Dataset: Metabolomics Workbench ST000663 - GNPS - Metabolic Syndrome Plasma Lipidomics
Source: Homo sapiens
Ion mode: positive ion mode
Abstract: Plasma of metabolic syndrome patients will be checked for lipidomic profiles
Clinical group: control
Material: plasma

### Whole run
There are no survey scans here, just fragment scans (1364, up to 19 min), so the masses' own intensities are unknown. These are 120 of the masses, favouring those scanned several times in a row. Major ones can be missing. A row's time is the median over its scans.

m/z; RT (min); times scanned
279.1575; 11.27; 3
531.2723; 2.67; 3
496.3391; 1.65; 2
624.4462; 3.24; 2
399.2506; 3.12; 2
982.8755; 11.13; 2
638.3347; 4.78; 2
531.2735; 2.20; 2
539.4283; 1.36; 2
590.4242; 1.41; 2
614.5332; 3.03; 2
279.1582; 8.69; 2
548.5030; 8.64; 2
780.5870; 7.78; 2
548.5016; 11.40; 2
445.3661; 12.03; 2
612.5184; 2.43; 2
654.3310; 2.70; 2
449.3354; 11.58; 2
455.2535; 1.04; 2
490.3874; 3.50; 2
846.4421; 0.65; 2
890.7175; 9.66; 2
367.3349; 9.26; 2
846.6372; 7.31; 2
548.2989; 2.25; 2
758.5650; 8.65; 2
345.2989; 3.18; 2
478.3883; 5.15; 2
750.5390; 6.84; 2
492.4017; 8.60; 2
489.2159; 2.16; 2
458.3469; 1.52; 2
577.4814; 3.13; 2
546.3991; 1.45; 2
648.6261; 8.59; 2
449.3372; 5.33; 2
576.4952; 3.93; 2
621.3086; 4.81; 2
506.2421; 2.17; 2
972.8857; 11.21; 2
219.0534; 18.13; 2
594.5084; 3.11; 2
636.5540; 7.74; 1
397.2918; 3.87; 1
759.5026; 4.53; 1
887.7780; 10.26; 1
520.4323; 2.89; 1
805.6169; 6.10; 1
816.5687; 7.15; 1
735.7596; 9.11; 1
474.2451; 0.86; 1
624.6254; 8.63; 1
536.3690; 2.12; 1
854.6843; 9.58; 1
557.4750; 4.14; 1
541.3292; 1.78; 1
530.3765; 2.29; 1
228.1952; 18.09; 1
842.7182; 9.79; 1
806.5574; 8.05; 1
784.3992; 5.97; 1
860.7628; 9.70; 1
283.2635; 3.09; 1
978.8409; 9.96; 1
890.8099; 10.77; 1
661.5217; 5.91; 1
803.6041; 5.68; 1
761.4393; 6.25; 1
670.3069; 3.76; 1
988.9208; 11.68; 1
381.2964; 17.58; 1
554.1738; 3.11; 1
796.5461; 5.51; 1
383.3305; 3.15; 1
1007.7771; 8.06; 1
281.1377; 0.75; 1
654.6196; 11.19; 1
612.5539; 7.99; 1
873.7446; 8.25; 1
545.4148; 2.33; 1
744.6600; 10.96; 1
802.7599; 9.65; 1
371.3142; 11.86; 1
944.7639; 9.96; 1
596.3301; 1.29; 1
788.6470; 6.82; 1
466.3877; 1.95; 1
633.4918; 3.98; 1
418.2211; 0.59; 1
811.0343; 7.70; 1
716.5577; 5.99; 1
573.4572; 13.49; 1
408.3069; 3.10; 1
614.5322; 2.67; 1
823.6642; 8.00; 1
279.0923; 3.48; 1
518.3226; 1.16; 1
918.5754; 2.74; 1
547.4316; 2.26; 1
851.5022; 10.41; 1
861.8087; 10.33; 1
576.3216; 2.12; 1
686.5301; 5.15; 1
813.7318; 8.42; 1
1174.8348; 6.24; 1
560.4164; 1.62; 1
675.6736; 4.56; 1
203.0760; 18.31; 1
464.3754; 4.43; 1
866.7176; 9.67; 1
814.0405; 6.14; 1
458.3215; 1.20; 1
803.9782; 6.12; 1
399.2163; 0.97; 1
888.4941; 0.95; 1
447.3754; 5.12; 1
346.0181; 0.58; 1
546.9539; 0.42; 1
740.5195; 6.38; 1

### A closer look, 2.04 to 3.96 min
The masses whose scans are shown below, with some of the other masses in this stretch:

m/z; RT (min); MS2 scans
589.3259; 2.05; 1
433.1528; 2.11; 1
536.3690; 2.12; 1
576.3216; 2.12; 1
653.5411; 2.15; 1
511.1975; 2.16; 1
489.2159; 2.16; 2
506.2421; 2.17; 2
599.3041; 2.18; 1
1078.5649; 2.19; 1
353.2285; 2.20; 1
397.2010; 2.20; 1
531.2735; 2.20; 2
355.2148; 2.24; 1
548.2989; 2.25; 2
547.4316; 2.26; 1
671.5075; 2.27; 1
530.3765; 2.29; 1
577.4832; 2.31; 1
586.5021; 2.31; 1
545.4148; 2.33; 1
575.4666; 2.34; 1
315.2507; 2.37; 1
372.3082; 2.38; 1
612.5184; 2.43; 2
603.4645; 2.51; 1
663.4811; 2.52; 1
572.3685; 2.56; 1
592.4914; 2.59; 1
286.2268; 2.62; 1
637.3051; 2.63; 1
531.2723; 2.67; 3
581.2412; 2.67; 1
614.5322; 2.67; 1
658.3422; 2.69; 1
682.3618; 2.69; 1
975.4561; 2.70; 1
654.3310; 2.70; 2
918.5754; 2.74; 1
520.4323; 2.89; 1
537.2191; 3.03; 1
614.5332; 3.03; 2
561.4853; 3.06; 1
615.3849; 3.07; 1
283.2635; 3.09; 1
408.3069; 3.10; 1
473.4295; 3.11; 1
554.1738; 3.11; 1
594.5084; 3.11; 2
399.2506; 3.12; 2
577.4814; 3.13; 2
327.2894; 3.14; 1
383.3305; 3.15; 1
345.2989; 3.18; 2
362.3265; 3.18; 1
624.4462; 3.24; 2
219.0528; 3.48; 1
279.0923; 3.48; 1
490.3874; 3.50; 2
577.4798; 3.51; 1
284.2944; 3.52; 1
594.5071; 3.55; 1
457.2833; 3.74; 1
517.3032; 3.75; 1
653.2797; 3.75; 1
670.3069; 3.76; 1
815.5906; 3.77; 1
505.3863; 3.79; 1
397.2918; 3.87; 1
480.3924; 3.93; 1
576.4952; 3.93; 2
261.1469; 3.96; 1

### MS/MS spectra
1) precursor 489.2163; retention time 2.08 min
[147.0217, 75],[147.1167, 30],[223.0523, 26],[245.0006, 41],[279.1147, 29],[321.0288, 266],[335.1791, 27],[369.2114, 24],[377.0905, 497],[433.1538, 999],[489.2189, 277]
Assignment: Best ion formula, uncertain: C23H39O7P2+. This ion alone may not settle the call. (p = 0.64).
Peak assignments:
- 147.0217 C5H8O3P+
- 321.0288 C11H15O7P2+
- 377.0905 C15H23O7P2+
- 433.1538 C19H31O7P2+ (C4H8 lost)
- 489.2189 C23H39O7P2+ precursor

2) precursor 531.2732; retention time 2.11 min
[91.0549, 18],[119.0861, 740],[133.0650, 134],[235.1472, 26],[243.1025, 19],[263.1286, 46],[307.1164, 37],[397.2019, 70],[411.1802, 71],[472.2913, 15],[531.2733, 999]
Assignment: Best ion formula, uncertain: C33H39O6+. This ion alone may not settle the call. (p = 0.54).
Peak assignments:
- 119.0861 C9H11+
- 133.0650 C9H9O+
- 263.1286 C15H19O4+
- 307.1164 C16H19O6+
- 397.2019 C24H29O5+
- 411.1802 C24H27O6+
- 531.2733 C33H39O6+ precursor

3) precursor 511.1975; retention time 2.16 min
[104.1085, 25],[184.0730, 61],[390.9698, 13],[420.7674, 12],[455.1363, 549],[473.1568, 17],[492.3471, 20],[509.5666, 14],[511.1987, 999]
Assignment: Ion C23H38NaO7P2+, likely [M+Na]+ of C23H38O7P2; structure open. This ion alone may not settle the call. (p = 0.73).
Peak assignments:
- 455.1363 C19H30NaO7P2+ (C4H8 lost)
- 511.1987 C23H38NaO7P2+ precursor

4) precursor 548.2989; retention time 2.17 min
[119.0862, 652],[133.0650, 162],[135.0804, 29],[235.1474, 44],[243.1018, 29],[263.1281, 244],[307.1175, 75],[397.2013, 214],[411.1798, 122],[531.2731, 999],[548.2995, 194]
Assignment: Ion C33H42NO6+, likely [M+NH4]+ of C33H38O6; structure open. (p = 0.90).
Peak assignments:
- 119.0862 C9H11+
- 133.0650 C9H9O+
- 235.1474 C18H19+
- 263.1281 C15H19O4+
- 307.1175 C16H19O6+
- 397.2013 C24H29O5+
- 411.1798 C24H27O6+
- 531.2731 C33H39O6+ (NH3 lost)
- 548.2995 C33H42NO6+ precursor

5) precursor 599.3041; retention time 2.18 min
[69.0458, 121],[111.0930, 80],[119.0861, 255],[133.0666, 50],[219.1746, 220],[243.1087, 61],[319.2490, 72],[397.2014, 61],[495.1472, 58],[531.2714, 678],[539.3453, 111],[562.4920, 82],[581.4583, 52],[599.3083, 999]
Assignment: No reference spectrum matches. No formula scored well. By mass alone: 119.0861 C9H11+, 111.0930 C6H11N2+, 69.0458 C3H5N2+.

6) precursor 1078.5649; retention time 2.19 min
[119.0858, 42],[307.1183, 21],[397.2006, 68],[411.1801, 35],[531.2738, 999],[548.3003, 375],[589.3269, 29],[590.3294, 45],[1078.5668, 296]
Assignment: Comes out with scan 4, and the two masses fit one molecule, C33H38O6, as [M+NH4]+ there and [2M+NH4]+ here. The ion is then C66H80NO12+.

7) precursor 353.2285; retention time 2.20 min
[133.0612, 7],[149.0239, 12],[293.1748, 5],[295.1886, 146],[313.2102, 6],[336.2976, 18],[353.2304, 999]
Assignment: Best ion formula, uncertain: C18H34NaO5+. (p = 0.66).
Ranked candidates for C18H34O5 [M+Na]+:
- CCCCCC1OC(C(O)CC)CC1OCC1COC(C)(C)O1 (11%)
- CCCCCC(O)C1CC(OCC2COC(C)(C)O2)C(CC)O1 (7%)
- other (82%)

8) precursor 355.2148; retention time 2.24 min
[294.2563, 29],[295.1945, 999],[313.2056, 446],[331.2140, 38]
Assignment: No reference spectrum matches. Tentative formulas, best first: C17H31N4O2S+ 0.08. Losses from the precursor: C2H2O to 313.2056, C2H4O2 to 295.1945.

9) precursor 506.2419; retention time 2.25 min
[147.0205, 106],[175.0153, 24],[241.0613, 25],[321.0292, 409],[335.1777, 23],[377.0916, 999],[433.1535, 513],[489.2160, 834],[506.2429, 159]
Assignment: Elutes with scan 3, and together they fit one molecule, C23H38O7P2, as [M+Na]+ there and [M+NH4]+ here. That would make the ion C23H42NO7P2+.
Ranked candidates for C23H38O7P2 [M+NH4]+:
- CC(C)(C)c1cc(C(C)(C)C)c(OP2OCC3(CO2)COP(=O)(O)OC3)c(C(C)(C)C)c1 (in silico) (18%)
- other (82%)
Peak assignments:
- 147.0205 C5H8O3P+
- 321.0292 C11H15O7P2+
- 377.0916 C15H23O7P2+
- 433.1535 C19H31O7P2+ (C4H11N lost)
- 489.2160 C23H39O7P2+ (NH3 lost)
- 506.2429 C23H42NO7P2+ precursor

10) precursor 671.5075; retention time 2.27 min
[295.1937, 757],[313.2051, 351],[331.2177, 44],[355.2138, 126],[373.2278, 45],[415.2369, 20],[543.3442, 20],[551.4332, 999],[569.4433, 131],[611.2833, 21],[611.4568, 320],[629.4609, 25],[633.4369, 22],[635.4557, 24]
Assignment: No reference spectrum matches. Tentative formulas, best first: C37H72N2O6P+ 0.16.

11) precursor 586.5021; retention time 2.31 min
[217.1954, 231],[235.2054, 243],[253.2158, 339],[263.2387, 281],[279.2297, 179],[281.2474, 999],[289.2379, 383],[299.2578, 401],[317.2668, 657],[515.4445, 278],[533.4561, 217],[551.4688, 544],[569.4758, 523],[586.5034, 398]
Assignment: Ion C34H68NO6+, likely [M+NH4]+ of C34H64O6; structure open. (p = 0.94).
Peak assignments:
- 217.1954 C16H25+
- 235.2054 C16H27O+
- 253.2158 C16H29O2+
- 263.2387 C18H31O+
- 281.2474 C18H33O2+
- 289.2379 C16H33O4+
- 299.2578 C18H35O3+
- 317.2668 C18H37O4+
- 515.4445 C34H59O3+
- 533.4561 C34H61O4+ (2 H2O + NH3 lost)
- 551.4688 C34H63O5+ (H2O + NH3 lost)
- 569.4758 C34H65O6+ (NH3 lost)
- 586.5034 C34H68NO6+ precursor

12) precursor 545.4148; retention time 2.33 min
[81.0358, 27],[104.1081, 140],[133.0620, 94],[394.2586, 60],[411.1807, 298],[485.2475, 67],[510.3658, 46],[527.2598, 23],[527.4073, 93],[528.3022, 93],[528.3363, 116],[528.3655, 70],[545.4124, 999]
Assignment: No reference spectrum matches. No formula scored well. Losses from the precursor: H2O to 527.4073. By mass alone: 104.1081 C5H14NO+. Often a marker: 104.1081 (choline); isomers are possible.

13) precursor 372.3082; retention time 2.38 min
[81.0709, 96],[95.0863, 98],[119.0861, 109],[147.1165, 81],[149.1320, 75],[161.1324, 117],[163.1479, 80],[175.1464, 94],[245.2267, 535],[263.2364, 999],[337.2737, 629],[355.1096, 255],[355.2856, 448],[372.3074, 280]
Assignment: Composition C21H42NO4+; not identified further. (p = 1.00). Likely class: Fatty Acyls.
Peak assignments:
- 81.0709 C6H9+
- 95.0863 C7H11+
- 119.0861 C9H11+
- 147.1165 C11H15+
- 149.1320 C11H17+
- 161.1324 C12H17+
- 163.1479 C12H19+
- 245.2267 C18H29+
- 263.2364 C18H31O+
- 337.2737 C21H37O3+ (H2O + NH3 lost)
- 355.2856 C21H39O4+ (NH3 lost)
- 372.3074 C21H42NO4+ precursor

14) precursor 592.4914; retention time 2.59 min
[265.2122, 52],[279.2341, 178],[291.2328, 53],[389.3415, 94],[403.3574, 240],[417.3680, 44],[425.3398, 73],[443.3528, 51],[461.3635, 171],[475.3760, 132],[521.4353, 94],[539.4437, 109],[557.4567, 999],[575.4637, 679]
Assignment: Ion C36H66NO5+, likely [M+NH4]+ of C36H62O5; structure open. (p = 0.91).
Peak assignments:
- 279.2341 C18H31O2+
- 291.2328 C19H31O2+
- 389.3415 C26H45O2+
- 403.3574 C27H47O2+
- 461.3635 C29H49O4+
- 475.3760 C30H51O4+
- 521.4353 C36H57O2+
- 539.4437 C36H59O3+ (2 H2O + NH3 lost)
- 557.4567 C36H61O4+ (H2O + NH3 lost)
- 575.4637 C36H63O5+ (NH3 lost)

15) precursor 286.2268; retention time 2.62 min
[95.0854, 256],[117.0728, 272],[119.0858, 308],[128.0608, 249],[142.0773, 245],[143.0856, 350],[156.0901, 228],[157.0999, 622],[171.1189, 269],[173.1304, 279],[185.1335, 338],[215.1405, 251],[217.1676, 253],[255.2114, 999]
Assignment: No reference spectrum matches. No formula scored well. By mass alone: 143.0856 C11H11+, 119.0858 C9H11+, 95.0854 C7H11+.

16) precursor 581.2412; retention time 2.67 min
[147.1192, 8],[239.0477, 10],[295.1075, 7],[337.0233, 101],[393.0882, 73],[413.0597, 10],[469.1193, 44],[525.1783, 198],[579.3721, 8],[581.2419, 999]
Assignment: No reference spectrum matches. Tentative formulas, best first: C25H41O15+ 0.63. Top candidate: [M+H]+ of C25H40O15. Assuming C25H41O15+: assigned product ions: 525.1783 C21H33O15+, 469.1193 C17H25O15+, 413.0597 C13H17O15+, 393.0882 C11H21O15+.

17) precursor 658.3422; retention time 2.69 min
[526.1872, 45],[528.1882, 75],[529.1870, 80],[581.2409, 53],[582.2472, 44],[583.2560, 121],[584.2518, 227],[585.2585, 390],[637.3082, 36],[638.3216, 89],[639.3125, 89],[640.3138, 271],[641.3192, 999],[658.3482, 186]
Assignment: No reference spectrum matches. Tentative formulas, best first: C38H48N3O7+ 0.12; C36H47F3N3O5+ 0.10. Losses from the precursor: NH3 to 641.3192.

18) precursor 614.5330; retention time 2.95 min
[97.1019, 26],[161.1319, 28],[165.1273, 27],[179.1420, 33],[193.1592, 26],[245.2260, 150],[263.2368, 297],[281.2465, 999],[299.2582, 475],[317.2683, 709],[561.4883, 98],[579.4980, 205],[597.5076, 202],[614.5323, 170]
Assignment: Ion C36H72NO6+, likely [M+NH4]+ of C36H68O6; structure open. (p = 0.91).
Peak assignments:
- 245.2260 C18H29+
- 263.2368 C18H31O+
- 281.2465 C18H33O2+
- 299.2582 C18H35O3+
- 317.2683 C18H37O4+
- 561.4883 C36H65O4+ (2 H2O + NH3 lost)
- 579.4980 C36H67O5+ (H2O + NH3 lost)
- 597.5076 C36H69O6+ (NH3 lost)
- 614.5323 C36H72NO6+ precursor

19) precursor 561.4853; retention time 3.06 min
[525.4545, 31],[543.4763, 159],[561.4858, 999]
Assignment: Best ion formula, uncertain: C36H65O4+. A better scan would help confirm this. (p = 0.84).
Peak assignments:
- 543.4763 C36H63O3+ (H2O lost)
- 561.4858 C36H65O4+ precursor

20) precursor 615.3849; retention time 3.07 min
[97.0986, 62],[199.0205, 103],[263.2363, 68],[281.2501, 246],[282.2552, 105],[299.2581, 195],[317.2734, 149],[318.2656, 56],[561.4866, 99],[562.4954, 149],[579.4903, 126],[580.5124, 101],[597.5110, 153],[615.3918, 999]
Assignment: Composition C34H56NaO8+; not identified further. This ion alone may not settle the call.

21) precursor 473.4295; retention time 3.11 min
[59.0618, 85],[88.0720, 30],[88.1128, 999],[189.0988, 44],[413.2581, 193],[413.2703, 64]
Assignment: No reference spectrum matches. Tentative formulas, best first: C27H57N2O4+ 0.19. By mass alone: 88.1128 C5H14N+.

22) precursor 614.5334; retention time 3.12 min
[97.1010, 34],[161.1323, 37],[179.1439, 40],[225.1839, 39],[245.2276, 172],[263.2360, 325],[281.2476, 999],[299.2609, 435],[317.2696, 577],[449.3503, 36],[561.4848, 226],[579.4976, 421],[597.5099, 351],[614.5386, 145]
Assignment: Composition C36H72NO6+; not identified further. (p = 0.95).
Peak assignments:
- 179.1439 C12H19O+
- 245.2276 C18H29+
- 263.2360 C18H31O+
- 281.2476 C18H33O2+
- 299.2609 C21H33N+•
- 317.2696 C18H37O4+
- 561.4848 C36H65O4+ (2 H2O + NH3 lost)
- 579.4976 C36H67O5+ (H2O + NH3 lost)
- 597.5099 C36H69O6+ (NH3 lost)
- 614.5386 C36H72NO6+ precursor

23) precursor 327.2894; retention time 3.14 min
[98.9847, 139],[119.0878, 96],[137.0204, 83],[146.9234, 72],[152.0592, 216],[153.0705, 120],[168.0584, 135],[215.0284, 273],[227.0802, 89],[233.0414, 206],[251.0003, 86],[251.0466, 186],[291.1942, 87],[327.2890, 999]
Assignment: Best ion formula, uncertain: C20H39O3+. A better scan would help confirm this.

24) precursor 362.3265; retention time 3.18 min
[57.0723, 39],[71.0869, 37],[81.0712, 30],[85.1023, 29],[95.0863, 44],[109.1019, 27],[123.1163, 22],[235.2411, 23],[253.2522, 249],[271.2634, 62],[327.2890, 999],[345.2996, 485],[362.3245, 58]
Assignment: Likely the lipid MG 17:0 (C20H40O4, [M+NH4]+). (p = 0.83).
Peak assignments:
- 95.0863 C7H11+
- 253.2522 C17H33O+
- 271.2634 C17H35O2+ (C3H9NO2 lost)
- 327.2890 C20H39O3+ (H2O + NH3 lost)
- 345.2996 C20H41O4+ (NH3 lost)
- 362.3245 C20H44NO4+ precursor

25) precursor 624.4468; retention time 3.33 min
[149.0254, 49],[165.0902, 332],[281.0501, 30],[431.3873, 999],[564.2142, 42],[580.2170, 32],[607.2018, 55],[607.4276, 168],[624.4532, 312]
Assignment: Ion C35H62NO8+, likely [M+NH4]+ of C35H58O8; structure open. (p = 0.99). Likely class: Prenol lipids.
Ranked candidates for C35H58O8 [M+NH4]+:
- Cc1c(C)c2c(c(C)c1OC1OC(C(=O)O)C(O)C(O)C1O)CCC(C)(CCCC(C)CCCC(C)CCCC(C)C)O2 (in silico) (23%)
- other (77%)
Peak assignments:
- 165.0902 C10H13O2+
- 431.3873 C29H51O2+
- 624.4532 C35H62NO8+ precursor

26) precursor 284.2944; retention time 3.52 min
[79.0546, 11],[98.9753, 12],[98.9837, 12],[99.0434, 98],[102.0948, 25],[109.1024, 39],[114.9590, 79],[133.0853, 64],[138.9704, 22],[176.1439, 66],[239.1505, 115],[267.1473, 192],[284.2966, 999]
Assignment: Best ion formula, uncertain: C18H38NO+. A better scan would help confirm this.

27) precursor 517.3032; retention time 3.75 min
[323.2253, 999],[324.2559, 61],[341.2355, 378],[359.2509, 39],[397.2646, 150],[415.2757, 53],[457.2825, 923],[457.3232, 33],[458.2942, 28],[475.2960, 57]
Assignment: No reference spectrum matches. Tentative formulas, best first: C32H41N2O4+ 0.14.

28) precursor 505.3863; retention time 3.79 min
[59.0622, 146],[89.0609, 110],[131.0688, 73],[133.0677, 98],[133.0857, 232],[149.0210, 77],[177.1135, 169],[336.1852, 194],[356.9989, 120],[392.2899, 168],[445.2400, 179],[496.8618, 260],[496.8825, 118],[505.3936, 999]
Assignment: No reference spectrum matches. No formula scored well. By mass alone: 89.0609 C4H9O2+. Often a marker: 89.0609 (polyethylene glycol unit); isomers are possible.

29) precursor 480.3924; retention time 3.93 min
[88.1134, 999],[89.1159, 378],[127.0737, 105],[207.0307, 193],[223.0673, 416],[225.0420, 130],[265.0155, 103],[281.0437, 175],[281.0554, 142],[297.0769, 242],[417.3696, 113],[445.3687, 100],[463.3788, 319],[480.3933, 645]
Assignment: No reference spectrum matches. No formula scored well. By mass alone: 88.1134 C5H14N+.

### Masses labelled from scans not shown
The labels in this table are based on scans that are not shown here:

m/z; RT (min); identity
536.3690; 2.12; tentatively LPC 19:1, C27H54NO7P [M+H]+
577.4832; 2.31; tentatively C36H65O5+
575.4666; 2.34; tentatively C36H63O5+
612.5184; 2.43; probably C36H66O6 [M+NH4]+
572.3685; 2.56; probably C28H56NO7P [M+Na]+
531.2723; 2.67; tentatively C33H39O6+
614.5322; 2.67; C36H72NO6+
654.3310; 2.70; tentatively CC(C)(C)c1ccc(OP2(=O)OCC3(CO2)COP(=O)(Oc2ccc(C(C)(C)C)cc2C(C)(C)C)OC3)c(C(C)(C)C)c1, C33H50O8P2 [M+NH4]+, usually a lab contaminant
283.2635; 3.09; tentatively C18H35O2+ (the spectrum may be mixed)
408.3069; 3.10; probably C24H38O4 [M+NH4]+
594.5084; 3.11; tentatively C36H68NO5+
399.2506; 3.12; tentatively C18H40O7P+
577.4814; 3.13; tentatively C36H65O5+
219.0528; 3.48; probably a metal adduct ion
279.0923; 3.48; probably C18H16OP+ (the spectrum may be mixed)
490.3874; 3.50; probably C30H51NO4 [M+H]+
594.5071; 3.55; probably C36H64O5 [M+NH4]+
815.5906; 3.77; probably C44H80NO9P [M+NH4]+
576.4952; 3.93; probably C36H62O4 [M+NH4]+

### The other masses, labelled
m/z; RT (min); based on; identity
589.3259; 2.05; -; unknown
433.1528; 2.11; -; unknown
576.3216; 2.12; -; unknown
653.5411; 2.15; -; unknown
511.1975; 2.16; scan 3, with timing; probably [M+Na]+ of the molecule that gives 506.2421 (C23H38O7P2)
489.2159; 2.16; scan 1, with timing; probably [M+H]+ of the molecule that gives 506.2421 (C23H38O7P2)
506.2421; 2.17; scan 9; probably C23H38O7P2 [M+NH4]+
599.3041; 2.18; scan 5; unknown
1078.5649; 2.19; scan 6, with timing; probably [2M+NH4]+ of the molecule that gives 548.2989 (C33H38O6)
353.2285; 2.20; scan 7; tentatively C18H34NaO5+
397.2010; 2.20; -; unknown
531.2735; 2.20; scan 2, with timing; probably [M+H]+ of the molecule that gives 548.2989 (C33H38O6)
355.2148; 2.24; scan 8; unknown
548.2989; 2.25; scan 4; probably C33H38O6 [M+NH4]+
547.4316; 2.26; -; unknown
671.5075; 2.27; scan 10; unknown
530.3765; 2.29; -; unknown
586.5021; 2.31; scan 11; probably C34H64O6 [M+NH4]+
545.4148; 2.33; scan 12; unknown
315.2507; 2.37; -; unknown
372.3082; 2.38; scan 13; C21H42NO4+
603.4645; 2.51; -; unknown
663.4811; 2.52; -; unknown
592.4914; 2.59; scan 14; probably C36H62O5 [M+NH4]+
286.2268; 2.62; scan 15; unknown
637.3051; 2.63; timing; probably [M+H]+ of the molecule that gives 654.3310 (C33H50O8P2), usually a lab contaminant
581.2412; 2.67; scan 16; unknown
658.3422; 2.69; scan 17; unknown
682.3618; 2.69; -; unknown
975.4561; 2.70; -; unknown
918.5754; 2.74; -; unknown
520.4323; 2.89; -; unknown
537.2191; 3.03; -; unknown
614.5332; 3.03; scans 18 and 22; probably C36H68O6 [M+NH4]+
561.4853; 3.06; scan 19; tentatively C36H65O4+
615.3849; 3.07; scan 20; probably C34H56NaO8+
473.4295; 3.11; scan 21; unknown
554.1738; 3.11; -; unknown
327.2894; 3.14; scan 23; tentatively C20H39O3+
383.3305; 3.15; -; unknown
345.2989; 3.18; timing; probably [M+H]+ of the molecule that gives 362.3265 (likely MG 17:0)
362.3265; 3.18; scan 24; likely MG 17:0, C20H40O4 [M+NH4]+
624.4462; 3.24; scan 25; probably C35H58O8 [M+NH4]+
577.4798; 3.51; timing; probably [M+H]+ of the molecule that gives 594.5071 (C36H64O5)
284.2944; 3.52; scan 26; tentatively C18H38NO+
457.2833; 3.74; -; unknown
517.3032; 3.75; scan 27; unknown
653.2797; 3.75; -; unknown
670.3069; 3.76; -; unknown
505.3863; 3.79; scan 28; unknown
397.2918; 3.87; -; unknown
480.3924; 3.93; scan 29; unknown
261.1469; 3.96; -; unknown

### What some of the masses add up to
- At 2.17 min, 3 masses probably come from one molecule, C23H38O7P2: 506.2421 [M+NH4]+, 489.2159 [M+H]+ and 511.1975 [M+Na]+.
- At 2.25 min, 3 masses probably come from one molecule, C33H38O6: 548.2989 [M+NH4]+, 531.2735 [M+H]+ and 1078.5649 [2M+NH4]+.
- At 2.70 min, 2 masses probably come from one molecule, tentatively CC(C)(C)c1ccc(OP2(=O)OCC3(CO2)COP(=O)(Oc2ccc(C(C)(C)C)cc2C(C)(C)C)OC3)c(C(C)(C)C)c1 (C33H50O8P2), usually a lab contaminant: 654.3310 [M+NH4]+ and 637.3051 [M+H]+.
- At 3.18 min, 2 masses probably come from one molecule, likely MG 17:0 (C20H40O4): 362.3265 [M+NH4]+ and 345.2989 [M+H]+.
- At 3.55 min, 2 masses probably come from one molecule, C36H64O5: 594.5071 [M+NH4]+ and 577.4798 [M+H]+.